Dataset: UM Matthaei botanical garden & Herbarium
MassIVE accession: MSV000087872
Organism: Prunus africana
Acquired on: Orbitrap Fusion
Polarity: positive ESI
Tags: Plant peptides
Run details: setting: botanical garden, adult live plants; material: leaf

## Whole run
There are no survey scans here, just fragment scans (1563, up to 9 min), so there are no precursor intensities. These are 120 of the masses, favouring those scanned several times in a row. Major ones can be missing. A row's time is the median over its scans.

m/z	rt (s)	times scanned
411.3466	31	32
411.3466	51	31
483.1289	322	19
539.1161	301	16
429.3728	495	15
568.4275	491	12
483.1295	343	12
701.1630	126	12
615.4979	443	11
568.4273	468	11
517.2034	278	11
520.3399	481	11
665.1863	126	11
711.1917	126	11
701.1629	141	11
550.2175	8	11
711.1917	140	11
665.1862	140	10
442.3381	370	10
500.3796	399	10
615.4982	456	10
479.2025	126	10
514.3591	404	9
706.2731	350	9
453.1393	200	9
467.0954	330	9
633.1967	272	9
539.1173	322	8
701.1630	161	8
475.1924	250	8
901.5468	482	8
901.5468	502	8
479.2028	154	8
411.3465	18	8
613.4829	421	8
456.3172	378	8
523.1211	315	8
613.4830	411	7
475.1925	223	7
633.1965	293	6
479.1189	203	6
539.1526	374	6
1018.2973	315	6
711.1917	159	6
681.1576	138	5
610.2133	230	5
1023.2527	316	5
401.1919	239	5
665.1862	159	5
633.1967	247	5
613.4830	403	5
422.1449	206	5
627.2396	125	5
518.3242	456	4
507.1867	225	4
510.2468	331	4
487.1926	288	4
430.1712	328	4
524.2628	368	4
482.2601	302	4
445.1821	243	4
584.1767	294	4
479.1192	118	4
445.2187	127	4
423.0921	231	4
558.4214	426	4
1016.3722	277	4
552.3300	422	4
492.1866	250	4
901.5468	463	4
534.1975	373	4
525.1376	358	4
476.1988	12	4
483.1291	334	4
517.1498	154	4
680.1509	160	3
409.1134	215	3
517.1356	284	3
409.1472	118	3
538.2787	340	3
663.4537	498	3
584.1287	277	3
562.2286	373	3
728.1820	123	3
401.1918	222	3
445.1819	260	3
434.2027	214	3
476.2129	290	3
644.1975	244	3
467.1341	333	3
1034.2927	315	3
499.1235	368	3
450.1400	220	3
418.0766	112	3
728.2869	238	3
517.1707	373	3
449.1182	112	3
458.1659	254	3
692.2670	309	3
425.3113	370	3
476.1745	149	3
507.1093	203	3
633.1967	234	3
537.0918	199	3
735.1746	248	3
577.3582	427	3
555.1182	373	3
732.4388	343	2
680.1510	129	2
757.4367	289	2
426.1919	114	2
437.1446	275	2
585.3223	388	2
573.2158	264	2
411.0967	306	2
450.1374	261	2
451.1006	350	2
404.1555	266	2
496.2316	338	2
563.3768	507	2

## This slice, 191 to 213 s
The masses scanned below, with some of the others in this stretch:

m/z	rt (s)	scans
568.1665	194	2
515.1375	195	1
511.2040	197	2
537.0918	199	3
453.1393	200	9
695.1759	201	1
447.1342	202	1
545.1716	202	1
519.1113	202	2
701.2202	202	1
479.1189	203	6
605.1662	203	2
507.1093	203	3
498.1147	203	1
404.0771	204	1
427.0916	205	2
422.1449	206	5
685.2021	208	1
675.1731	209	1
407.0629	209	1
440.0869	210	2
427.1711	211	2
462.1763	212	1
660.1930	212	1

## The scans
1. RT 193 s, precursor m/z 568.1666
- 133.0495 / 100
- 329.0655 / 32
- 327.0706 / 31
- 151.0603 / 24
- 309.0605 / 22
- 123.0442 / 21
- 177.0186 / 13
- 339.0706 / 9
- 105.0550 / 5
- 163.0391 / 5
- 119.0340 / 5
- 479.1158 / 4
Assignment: Ion formula probably C25H30NO14+. A better scan would help confirm this. Confidence 0.86.
Fragment ions:
m/z 105.0550 C4H9O3+
m/z 119.0340 C4H7O4+
m/z 123.0442 C7H7O2+
m/z 133.0495 C5H9O4+
m/z 151.0603 C5H11O5+
m/z 163.0391 C9H7O3+
m/z 177.0186 C9H5O4+
m/z 309.0605 C14H13O8+
m/z 329.0655 C17H13O7+

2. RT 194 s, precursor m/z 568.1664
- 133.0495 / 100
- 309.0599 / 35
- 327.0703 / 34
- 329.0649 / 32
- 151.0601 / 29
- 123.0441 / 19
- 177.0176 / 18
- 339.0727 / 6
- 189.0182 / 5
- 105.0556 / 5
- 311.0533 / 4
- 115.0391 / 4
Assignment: Ion formula C25H30NO14+; adduct and structure open. A better scan would help confirm this. Confidence 0.90.
Fragment ions:
m/z 105.0556 C4H9O3+
m/z 115.0391 C5H7O3+
m/z 123.0441 C7H7O2+
m/z 133.0495 C5H9O4+
m/z 151.0601 C5H11O5+
m/z 177.0176 C9H5O4+
m/z 339.0727 C15H15O9+

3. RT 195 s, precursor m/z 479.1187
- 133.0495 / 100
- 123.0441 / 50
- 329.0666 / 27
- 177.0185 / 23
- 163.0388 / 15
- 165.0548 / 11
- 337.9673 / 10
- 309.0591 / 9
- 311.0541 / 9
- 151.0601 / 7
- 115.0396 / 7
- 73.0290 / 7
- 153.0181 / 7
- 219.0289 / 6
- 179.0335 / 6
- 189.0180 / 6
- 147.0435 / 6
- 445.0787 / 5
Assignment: Ion formula probably C22H23O12+. Confidence 0.82.
Fragment ions:
m/z 73.0290 C3H5O2+
m/z 115.0396 C5H7O3+
m/z 123.0441 C7H7O2+
m/z 133.0495 C5H9O4+
m/z 147.0435 C9H7O2+
m/z 151.0601 C5H11O5+
m/z 153.0181 C7H5O4+
m/z 163.0388 C9H7O3+
m/z 165.0548 C9H9O3+
m/z 177.0185 C9H5O4+
m/z 179.0335 C9H7O4+
m/z 219.0289 C11H7O5+
m/z 329.0666 C17H13O7+
m/z 445.0787 C21H17O11+

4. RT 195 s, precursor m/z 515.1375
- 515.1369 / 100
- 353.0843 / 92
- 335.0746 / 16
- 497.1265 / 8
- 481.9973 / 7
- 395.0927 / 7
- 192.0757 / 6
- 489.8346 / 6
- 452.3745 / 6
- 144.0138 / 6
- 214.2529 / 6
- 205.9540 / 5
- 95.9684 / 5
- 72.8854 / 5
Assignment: C20H28NaO14+; most likely C20H28O14 as [M+Na]+. No structure assigned. Confidence 0.96.
Fragment ions:
m/z 335.0746 C14H16NaO8+
m/z 353.0843 C14H18NaO9+
m/z 497.1265 C20H26NaO13+
m/z 515.1369 C20H28NaO14+ (precursor)

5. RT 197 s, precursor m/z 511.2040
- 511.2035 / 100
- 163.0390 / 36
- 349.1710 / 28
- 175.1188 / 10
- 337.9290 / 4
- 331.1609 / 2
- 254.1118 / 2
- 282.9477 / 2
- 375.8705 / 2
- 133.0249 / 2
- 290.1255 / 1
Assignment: C22H31N4O10+; most likely C22H30N4O10 as [M+H]+. No structure assigned. Confidence 0.98. Likely class: Carboxylic acids and derivatives.
Structure candidates for C22H30N4O10 [M+H]+, most likely first:
N=C(N)NCCCC(NC(=O)C1(O)CC(O)C(O)C(OC(=O)C=Cc2ccc(O)c(O)c2)C1)C(=O)O (in silico), p=0.13
N=C(N)NCCCC(NC(=O)C1(O)CC(O)C(OC(=O)C=Cc2ccc(O)c(O)c2)C(O)C1)C(=O)O (in silico), p=0.05
not listed, p=0.82
Fragment ions:
m/z 133.0249 C3H5N2O4+
m/z 163.0390 C9H7O3+
m/z 175.1188 C6H15N4O2+
m/z 511.2035 C22H31N4O10+ (precursor)

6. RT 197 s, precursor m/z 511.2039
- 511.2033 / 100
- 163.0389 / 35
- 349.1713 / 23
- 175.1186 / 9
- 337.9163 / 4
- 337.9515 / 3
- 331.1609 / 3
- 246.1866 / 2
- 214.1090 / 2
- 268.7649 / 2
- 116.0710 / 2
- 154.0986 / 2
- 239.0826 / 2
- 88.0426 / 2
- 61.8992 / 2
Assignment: C22H31N4O10+; most likely C22H30N4O10 as [M+H]+. No structure assigned. Confidence 0.97. Likely class: Carboxylic acids and derivatives.
Structure candidates for C22H30N4O10 [M+H]+, most likely first:
N=C(N)NCCCC(NC(=O)C1(O)CC(O)C(O)C(OC(=O)C=Cc2ccc(O)c(O)c2)C1)C(=O)O (in silico), p=0.13
N=C(N)NCCCC(NC(=O)C1(O)CC(O)C(OC(=O)C=Cc2ccc(O)c(O)c2)C(O)C1)C(=O)O (in silico), p=0.05
not listed, p=0.82
Fragment ions:
m/z 116.0710 C5H10NO2+
m/z 154.0986 C7H12N3O+
m/z 163.0389 C9H7O3+
m/z 175.1186 C6H15N4O2+
m/z 239.0826 C14H11N2O2+
m/z 246.1866 C16H24NO+
m/z 511.2033 C22H31N4O10+ (precursor)

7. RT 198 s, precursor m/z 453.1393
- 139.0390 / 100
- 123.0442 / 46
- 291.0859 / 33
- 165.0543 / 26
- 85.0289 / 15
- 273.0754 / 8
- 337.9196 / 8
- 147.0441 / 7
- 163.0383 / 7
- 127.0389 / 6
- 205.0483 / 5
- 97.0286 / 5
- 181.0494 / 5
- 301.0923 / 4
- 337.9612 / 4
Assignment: C21H25O11+; most likely C21H24O11 as [M+H]+. No structure assigned. Confidence 0.96. Likely class: Flavonoids.
Structure candidates for C21H24O11 [M+H]+, most likely first:
Catechin 7-O-glucopyranoside, OCC1OC(Oc2cc(O)c3c(c2)OC(c2ccc(O)c(O)c2)C(O)C3)C(O)C(O)C1O, p=0.50
Catechin-5-O-glucoside, OCC1OC(Oc2cc(O)cc3c2CC(O)C(c2ccc(O)c(O)c2)O3)C(O)C(O)C1O, p=0.17
Catechin 4'-O-glucopyranoside, OCC1OC(Oc2ccc(C3Oc4cc(O)cc(O)c4CC3O)cc2O)C(O)C(O)C1O, p=0.07
Catechin 3'-glucoside, OCC1OC(Oc2cc(C3Oc4cc(O)cc(O)c4CC3O)ccc2O)C(O)C(O)C1O, p=0.05
not listed, p=0.21
Fragment ions:
m/z 85.0289 C4H5O2+
m/z 97.0286 C5H5O2+
m/z 123.0442 C7H7O2+
m/z 127.0389 C6H7O3+
m/z 139.0390 C7H7O3+
m/z 147.0441 C9H7O2+
m/z 165.0543 C9H9O3+
m/z 181.0494 C9H9O4+
m/z 273.0754 C15H13O5+
m/z 291.0859 C15H15O6+
m/z 301.0923 C13H17O8+

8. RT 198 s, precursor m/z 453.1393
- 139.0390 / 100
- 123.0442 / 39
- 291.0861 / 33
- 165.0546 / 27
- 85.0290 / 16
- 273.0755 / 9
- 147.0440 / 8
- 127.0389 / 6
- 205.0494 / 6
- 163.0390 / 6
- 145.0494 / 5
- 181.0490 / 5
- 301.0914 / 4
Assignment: C21H25O11+; most likely C21H24O11 as [M+H]+. No structure assigned. Confidence 0.97. Likely class: Flavonoids.
Structure candidates for C21H24O11 [M+H]+, most likely first:
Catechin 7-O-glucopyranoside, OCC1OC(Oc2cc(O)c3c(c2)OC(c2ccc(O)c(O)c2)C(O)C3)C(O)C(O)C1O, p=0.50
Catechin-5-O-glucoside, OCC1OC(Oc2cc(O)cc3c2CC(O)C(c2ccc(O)c(O)c2)O3)C(O)C(O)C1O, p=0.17
Catechin 4'-O-glucopyranoside, OCC1OC(Oc2ccc(C3Oc4cc(O)cc(O)c4CC3O)cc2O)C(O)C(O)C1O, p=0.07
Catechin 3'-glucoside, OCC1OC(Oc2cc(C3Oc4cc(O)cc(O)c4CC3O)ccc2O)C(O)C(O)C1O, p=0.05
not listed, p=0.21
Fragment ions:
m/z 85.0290 C4H5O2+
m/z 123.0442 C7H7O2+
m/z 127.0389 C6H7O3+
m/z 139.0390 C7H7O3+
m/z 145.0494 C6H9O4+
m/z 147.0440 C9H7O2+
m/z 163.0390 C9H7O3+
m/z 165.0546 C9H9O3+
m/z 181.0490 C9H9O4+
m/z 205.0494 C11H9O4+
m/z 273.0755 C15H13O5+
m/z 291.0861 C15H15O6+
m/z 301.0914 C13H17O8+

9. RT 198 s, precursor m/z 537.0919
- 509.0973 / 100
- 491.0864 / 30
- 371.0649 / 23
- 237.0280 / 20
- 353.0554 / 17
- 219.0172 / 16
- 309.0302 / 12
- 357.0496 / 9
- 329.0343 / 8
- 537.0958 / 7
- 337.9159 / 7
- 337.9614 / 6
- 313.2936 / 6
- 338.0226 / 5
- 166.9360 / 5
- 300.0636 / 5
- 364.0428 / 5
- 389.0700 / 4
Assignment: Mass differences fit CO to 509.0973, CH2O2 to 491.0864. Formula: undetermined. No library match.

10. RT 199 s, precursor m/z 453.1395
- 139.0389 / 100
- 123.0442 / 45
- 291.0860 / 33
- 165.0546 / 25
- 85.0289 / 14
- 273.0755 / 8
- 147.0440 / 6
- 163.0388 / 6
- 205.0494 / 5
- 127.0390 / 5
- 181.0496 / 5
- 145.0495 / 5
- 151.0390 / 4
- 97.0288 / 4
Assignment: C21H25O11+; most likely C21H24O11 as [M+H]+. No structure assigned. Confidence 0.97. Likely class: Flavonoids.
Structure candidates for C21H24O11 [M+H]+, most likely first:
Catechin 7-O-glucopyranoside, OCC1OC(Oc2cc(O)c3c(c2)OC(c2ccc(O)c(O)c2)C(O)C3)C(O)C(O)C1O, p=0.50
Catechin-5-O-glucoside, OCC1OC(Oc2cc(O)cc3c2CC(O)C(c2ccc(O)c(O)c2)O3)C(O)C(O)C1O, p=0.17
Catechin 4'-O-glucopyranoside, OCC1OC(Oc2ccc(C3Oc4cc(O)cc(O)c4CC3O)cc2O)C(O)C(O)C1O, p=0.07
Catechin 3'-glucoside, OCC1OC(Oc2cc(C3Oc4cc(O)cc(O)c4CC3O)ccc2O)C(O)C(O)C1O, p=0.05
not listed, p=0.21
Fragment ions:
m/z 85.0289 C4H5O2+
m/z 97.0288 C5H5O2+
m/z 123.0442 C7H7O2+
m/z 127.0390 C6H7O3+
m/z 139.0389 C7H7O3+
m/z 145.0495 C6H9O4+
m/z 147.0440 C9H7O2+
m/z 151.0390 C8H7O3+
m/z 163.0388 C9H7O3+
m/z 165.0546 C9H9O3+
m/z 181.0496 C9H9O4+
m/z 205.0494 C11H9O4+
m/z 273.0755 C15H13O5+
m/z 291.0860 C15H15O6+

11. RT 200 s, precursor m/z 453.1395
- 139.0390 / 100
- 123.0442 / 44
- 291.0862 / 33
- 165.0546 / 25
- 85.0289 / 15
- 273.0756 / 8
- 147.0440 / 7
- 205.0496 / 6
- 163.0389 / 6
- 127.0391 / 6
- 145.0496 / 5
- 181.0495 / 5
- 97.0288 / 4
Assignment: C21H25O11+; most likely C21H24O11 as [M+H]+. No structure assigned. Confidence 0.97. Likely class: Flavonoids.
Structure candidates for C21H24O11 [M+H]+, most likely first:
Catechin 7-O-glucopyranoside, OCC1OC(Oc2cc(O)c3c(c2)OC(c2ccc(O)c(O)c2)C(O)C3)C(O)C(O)C1O, p=0.50
Catechin-5-O-glucoside, OCC1OC(Oc2cc(O)cc3c2CC(O)C(c2ccc(O)c(O)c2)O3)C(O)C(O)C1O, p=0.17
Catechin 4'-O-glucopyranoside, OCC1OC(Oc2ccc(C3Oc4cc(O)cc(O)c4CC3O)cc2O)C(O)C(O)C1O, p=0.07
Catechin 3'-glucoside, OCC1OC(Oc2cc(C3Oc4cc(O)cc(O)c4CC3O)ccc2O)C(O)C(O)C1O, p=0.05
not listed, p=0.21
Fragment ions:
m/z 85.0289 C4H5O2+
m/z 97.0288 C5H5O2+
m/z 123.0442 C7H7O2+
m/z 127.0391 C6H7O3+
m/z 139.0390 C7H7O3+
m/z 145.0496 C6H9O4+
m/z 147.0440 C9H7O2+
m/z 163.0389 C9H7O3+
m/z 165.0546 C9H9O3+
m/z 181.0495 C9H9O4+
m/z 205.0496 C11H9O4+
m/z 273.0756 C15H13O5+
m/z 291.0862 C15H15O6+

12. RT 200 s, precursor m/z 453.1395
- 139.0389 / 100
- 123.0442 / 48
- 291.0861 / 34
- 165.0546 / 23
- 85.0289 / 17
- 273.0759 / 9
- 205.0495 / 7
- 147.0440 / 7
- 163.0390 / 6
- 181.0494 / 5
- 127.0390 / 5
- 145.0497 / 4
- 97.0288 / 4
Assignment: C21H25O11+; most likely C21H24O11 as [M+H]+. No structure assigned. Confidence 0.97. Likely class: Flavonoids.
Structure candidates for C21H24O11 [M+H]+, most likely first:
Catechin 7-O-glucopyranoside, OCC1OC(Oc2cc(O)c3c(c2)OC(c2ccc(O)c(O)c2)C(O)C3)C(O)C(O)C1O, p=0.50
Catechin-5-O-glucoside, OCC1OC(Oc2cc(O)cc3c2CC(O)C(c2ccc(O)c(O)c2)O3)C(O)C(O)C1O, p=0.17
Catechin 4'-O-glucopyranoside, OCC1OC(Oc2ccc(C3Oc4cc(O)cc(O)c4CC3O)cc2O)C(O)C(O)C1O, p=0.07
Catechin 3'-glucoside, OCC1OC(Oc2cc(C3Oc4cc(O)cc(O)c4CC3O)ccc2O)C(O)C(O)C1O, p=0.05
not listed, p=0.21
Fragment ions:
m/z 85.0289 C4H5O2+
m/z 97.0288 C5H5O2+
m/z 123.0442 C7H7O2+
m/z 127.0390 C6H7O3+
m/z 139.0389 C7H7O3+
m/z 145.0497 C6H9O4+
m/z 147.0440 C9H7O2+
m/z 163.0390 C9H7O3+
m/z 165.0546 C9H9O3+
m/z 181.0494 C9H9O4+
m/z 205.0495 C11H9O4+
m/z 273.0759 C15H13O5+
m/z 291.0861 C15H15O6+

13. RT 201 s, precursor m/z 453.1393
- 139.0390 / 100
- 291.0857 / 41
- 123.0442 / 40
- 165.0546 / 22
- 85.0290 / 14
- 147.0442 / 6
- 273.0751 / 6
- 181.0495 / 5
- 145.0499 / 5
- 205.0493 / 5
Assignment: C21H25O11+; most likely C21H24O11 as [M+H]+. No structure assigned. Confidence 0.97. Likely class: Flavonoids.
Structure candidates for C21H24O11 [M+H]+, most likely first:
Catechin 7-O-glucopyranoside, OCC1OC(Oc2cc(O)c3c(c2)OC(c2ccc(O)c(O)c2)C(O)C3)C(O)C(O)C1O, p=0.50
Catechin-5-O-glucoside, OCC1OC(Oc2cc(O)cc3c2CC(O)C(c2ccc(O)c(O)c2)O3)C(O)C(O)C1O, p=0.17
Catechin 4'-O-glucopyranoside, OCC1OC(Oc2ccc(C3Oc4cc(O)cc(O)c4CC3O)cc2O)C(O)C(O)C1O, p=0.07
Catechin 3'-glucoside, OCC1OC(Oc2cc(C3Oc4cc(O)cc(O)c4CC3O)ccc2O)C(O)C(O)C1O, p=0.05
not listed, p=0.21
Fragment ions:
m/z 85.0290 C4H5O2+
m/z 123.0442 C7H7O2+
m/z 139.0390 C7H7O3+
m/z 145.0499 C6H9O4+
m/z 147.0442 C9H7O2+
m/z 165.0546 C9H9O3+
m/z 181.0495 C9H9O4+
m/z 205.0493 C11H9O4+

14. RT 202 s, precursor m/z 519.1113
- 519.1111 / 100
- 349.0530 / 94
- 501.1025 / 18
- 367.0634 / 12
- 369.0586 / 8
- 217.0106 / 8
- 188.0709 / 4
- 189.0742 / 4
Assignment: C22H24NaO13+; most likely C22H24O13 as [M+Na]+. No structure assigned. Confidence 0.93.
Fragment ions:
m/z 189.0742 C6H14NaO5+
m/z 217.0106 C9H6NaO5+
m/z 349.0530 C14H14NaO9+
m/z 367.0634 C14H16NaO10+
m/z 369.0586 C17H14NaO8+
m/z 501.1025 C22H22NaO12+
m/z 519.1111 C22H24NaO13+ (precursor)

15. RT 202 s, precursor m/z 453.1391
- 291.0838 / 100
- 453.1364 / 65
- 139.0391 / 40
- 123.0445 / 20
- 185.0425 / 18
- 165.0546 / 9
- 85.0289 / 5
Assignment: Low-mass fragments fit 139.0391 C7H7O3+, 123.0445 C7H7O2+. Formula: undetermined. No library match.

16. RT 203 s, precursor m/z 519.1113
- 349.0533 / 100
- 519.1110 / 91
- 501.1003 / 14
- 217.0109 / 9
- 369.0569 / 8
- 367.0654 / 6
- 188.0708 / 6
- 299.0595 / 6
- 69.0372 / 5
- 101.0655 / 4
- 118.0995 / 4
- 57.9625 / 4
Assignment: C22H24NaO13+; most likely C22H24O13 as [M+Na]+. No structure assigned. Confidence 0.93.
Fragment ions:
m/z 217.0109 C9H6NaO5+
m/z 299.0595 C7H16NaO11+
m/z 349.0533 C14H14NaO9+
m/z 367.0654 C14H16NaO10+
m/z 501.1003 C22H22NaO12+
m/z 519.1110 C22H24NaO13+ (precursor)

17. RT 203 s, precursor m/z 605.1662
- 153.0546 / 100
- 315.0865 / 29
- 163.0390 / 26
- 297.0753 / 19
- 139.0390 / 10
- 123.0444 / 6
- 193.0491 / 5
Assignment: Ion formula C32H29O12+; adduct and structure open. Confidence 0.96.
Fragment ions:
m/z 123.0444 C7H7O2+
m/z 139.0390 C7H7O3+
m/z 153.0546 C8H9O3+
m/z 163.0390 C9H7O3+
m/z 193.0491 C10H9O4+
m/z 315.0865 C17H15O6+

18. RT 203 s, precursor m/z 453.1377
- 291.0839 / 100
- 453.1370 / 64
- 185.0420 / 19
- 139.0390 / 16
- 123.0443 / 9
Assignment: Low-mass fragments fit 139.0390 C7H7O3+, 123.0443 C7H7O2+. Ranked ion formulas (unconfirmed): C19H26NaO11+, score 0.13. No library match.

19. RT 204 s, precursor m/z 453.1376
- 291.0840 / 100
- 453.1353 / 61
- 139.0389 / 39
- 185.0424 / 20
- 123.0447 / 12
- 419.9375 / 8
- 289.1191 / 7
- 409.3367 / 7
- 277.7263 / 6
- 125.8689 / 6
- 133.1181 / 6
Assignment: Mass differences fit C6H10O5 to 291.0840. Low-mass fragments fit 139.0389 C7H7O3+, 123.0447 C7H7O2+. Ranked ion formulas (unconfirmed): C19H26NaO11+, score 0.10. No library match.

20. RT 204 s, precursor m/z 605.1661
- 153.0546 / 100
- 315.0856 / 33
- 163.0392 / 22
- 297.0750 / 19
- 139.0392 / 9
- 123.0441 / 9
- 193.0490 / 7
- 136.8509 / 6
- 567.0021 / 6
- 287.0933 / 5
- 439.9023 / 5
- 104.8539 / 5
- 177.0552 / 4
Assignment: C32H29O12+; most likely C32H28O12 as [M+H]+. No structure assigned. Confidence 0.85.
Fragment ions:
m/z 123.0441 C7H7O2+
m/z 139.0392 C7H7O3+
m/z 153.0546 C8H9O3+
m/z 163.0392 C9H7O3+
m/z 177.0552 C10H9O3+
m/z 193.0490 C10H9O4+

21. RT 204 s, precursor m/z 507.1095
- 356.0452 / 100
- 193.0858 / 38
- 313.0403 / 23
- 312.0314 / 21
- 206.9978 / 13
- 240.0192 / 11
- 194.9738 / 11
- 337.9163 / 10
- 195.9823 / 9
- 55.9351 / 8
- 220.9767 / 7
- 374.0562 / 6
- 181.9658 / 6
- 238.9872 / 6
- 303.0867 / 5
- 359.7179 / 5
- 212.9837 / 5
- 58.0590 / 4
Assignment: Ion formula probably C21H24NaO13+. This ion alone may not settle the call.

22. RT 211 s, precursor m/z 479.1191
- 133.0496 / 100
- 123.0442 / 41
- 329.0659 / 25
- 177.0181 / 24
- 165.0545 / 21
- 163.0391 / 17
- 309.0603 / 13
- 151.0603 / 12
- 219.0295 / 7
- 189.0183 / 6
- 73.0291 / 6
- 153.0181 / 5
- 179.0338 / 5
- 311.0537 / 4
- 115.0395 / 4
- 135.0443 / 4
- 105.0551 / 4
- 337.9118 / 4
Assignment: Ion formula probably C22H23O12+. Confidence 0.82.
Fragment ions:
m/z 73.0291 C3H5O2+
m/z 105.0551 C4H9O3+
m/z 115.0395 C5H7O3+
m/z 123.0442 C7H7O2+
m/z 133.0496 C5H9O4+
m/z 135.0443 C8H7O2+
m/z 151.0603 C5H11O5+
m/z 153.0181 C7H5O4+
m/z 163.0391 C9H7O3+
m/z 165.0545 C9H9O3+
m/z 177.0181 C9H5O4+
m/z 179.0338 C9H7O4+
m/z 219.0295 C11H7O5+
m/z 309.0603 C14H13O8+
m/z 329.0659 C17H13O7+

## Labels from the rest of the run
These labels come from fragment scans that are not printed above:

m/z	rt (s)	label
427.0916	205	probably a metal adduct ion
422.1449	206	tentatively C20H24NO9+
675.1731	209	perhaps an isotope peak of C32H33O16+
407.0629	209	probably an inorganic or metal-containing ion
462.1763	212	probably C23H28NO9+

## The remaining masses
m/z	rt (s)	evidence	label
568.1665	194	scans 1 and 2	tentatively C25H30NO14+
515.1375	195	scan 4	probably C20H28O14 [M+Na]+
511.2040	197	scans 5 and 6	probably C22H30N4O10 [M+H]+
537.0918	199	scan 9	unknown
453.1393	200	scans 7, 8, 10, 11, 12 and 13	probably C21H24O11 [M+H]+
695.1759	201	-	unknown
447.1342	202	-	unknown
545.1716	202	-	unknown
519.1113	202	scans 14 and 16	probably C22H24O13 [M+Na]+
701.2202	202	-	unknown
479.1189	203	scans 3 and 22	tentatively C22H23O12+
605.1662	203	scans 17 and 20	probably C32H28O12 [M+H]+
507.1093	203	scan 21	tentatively C21H24NaO13+
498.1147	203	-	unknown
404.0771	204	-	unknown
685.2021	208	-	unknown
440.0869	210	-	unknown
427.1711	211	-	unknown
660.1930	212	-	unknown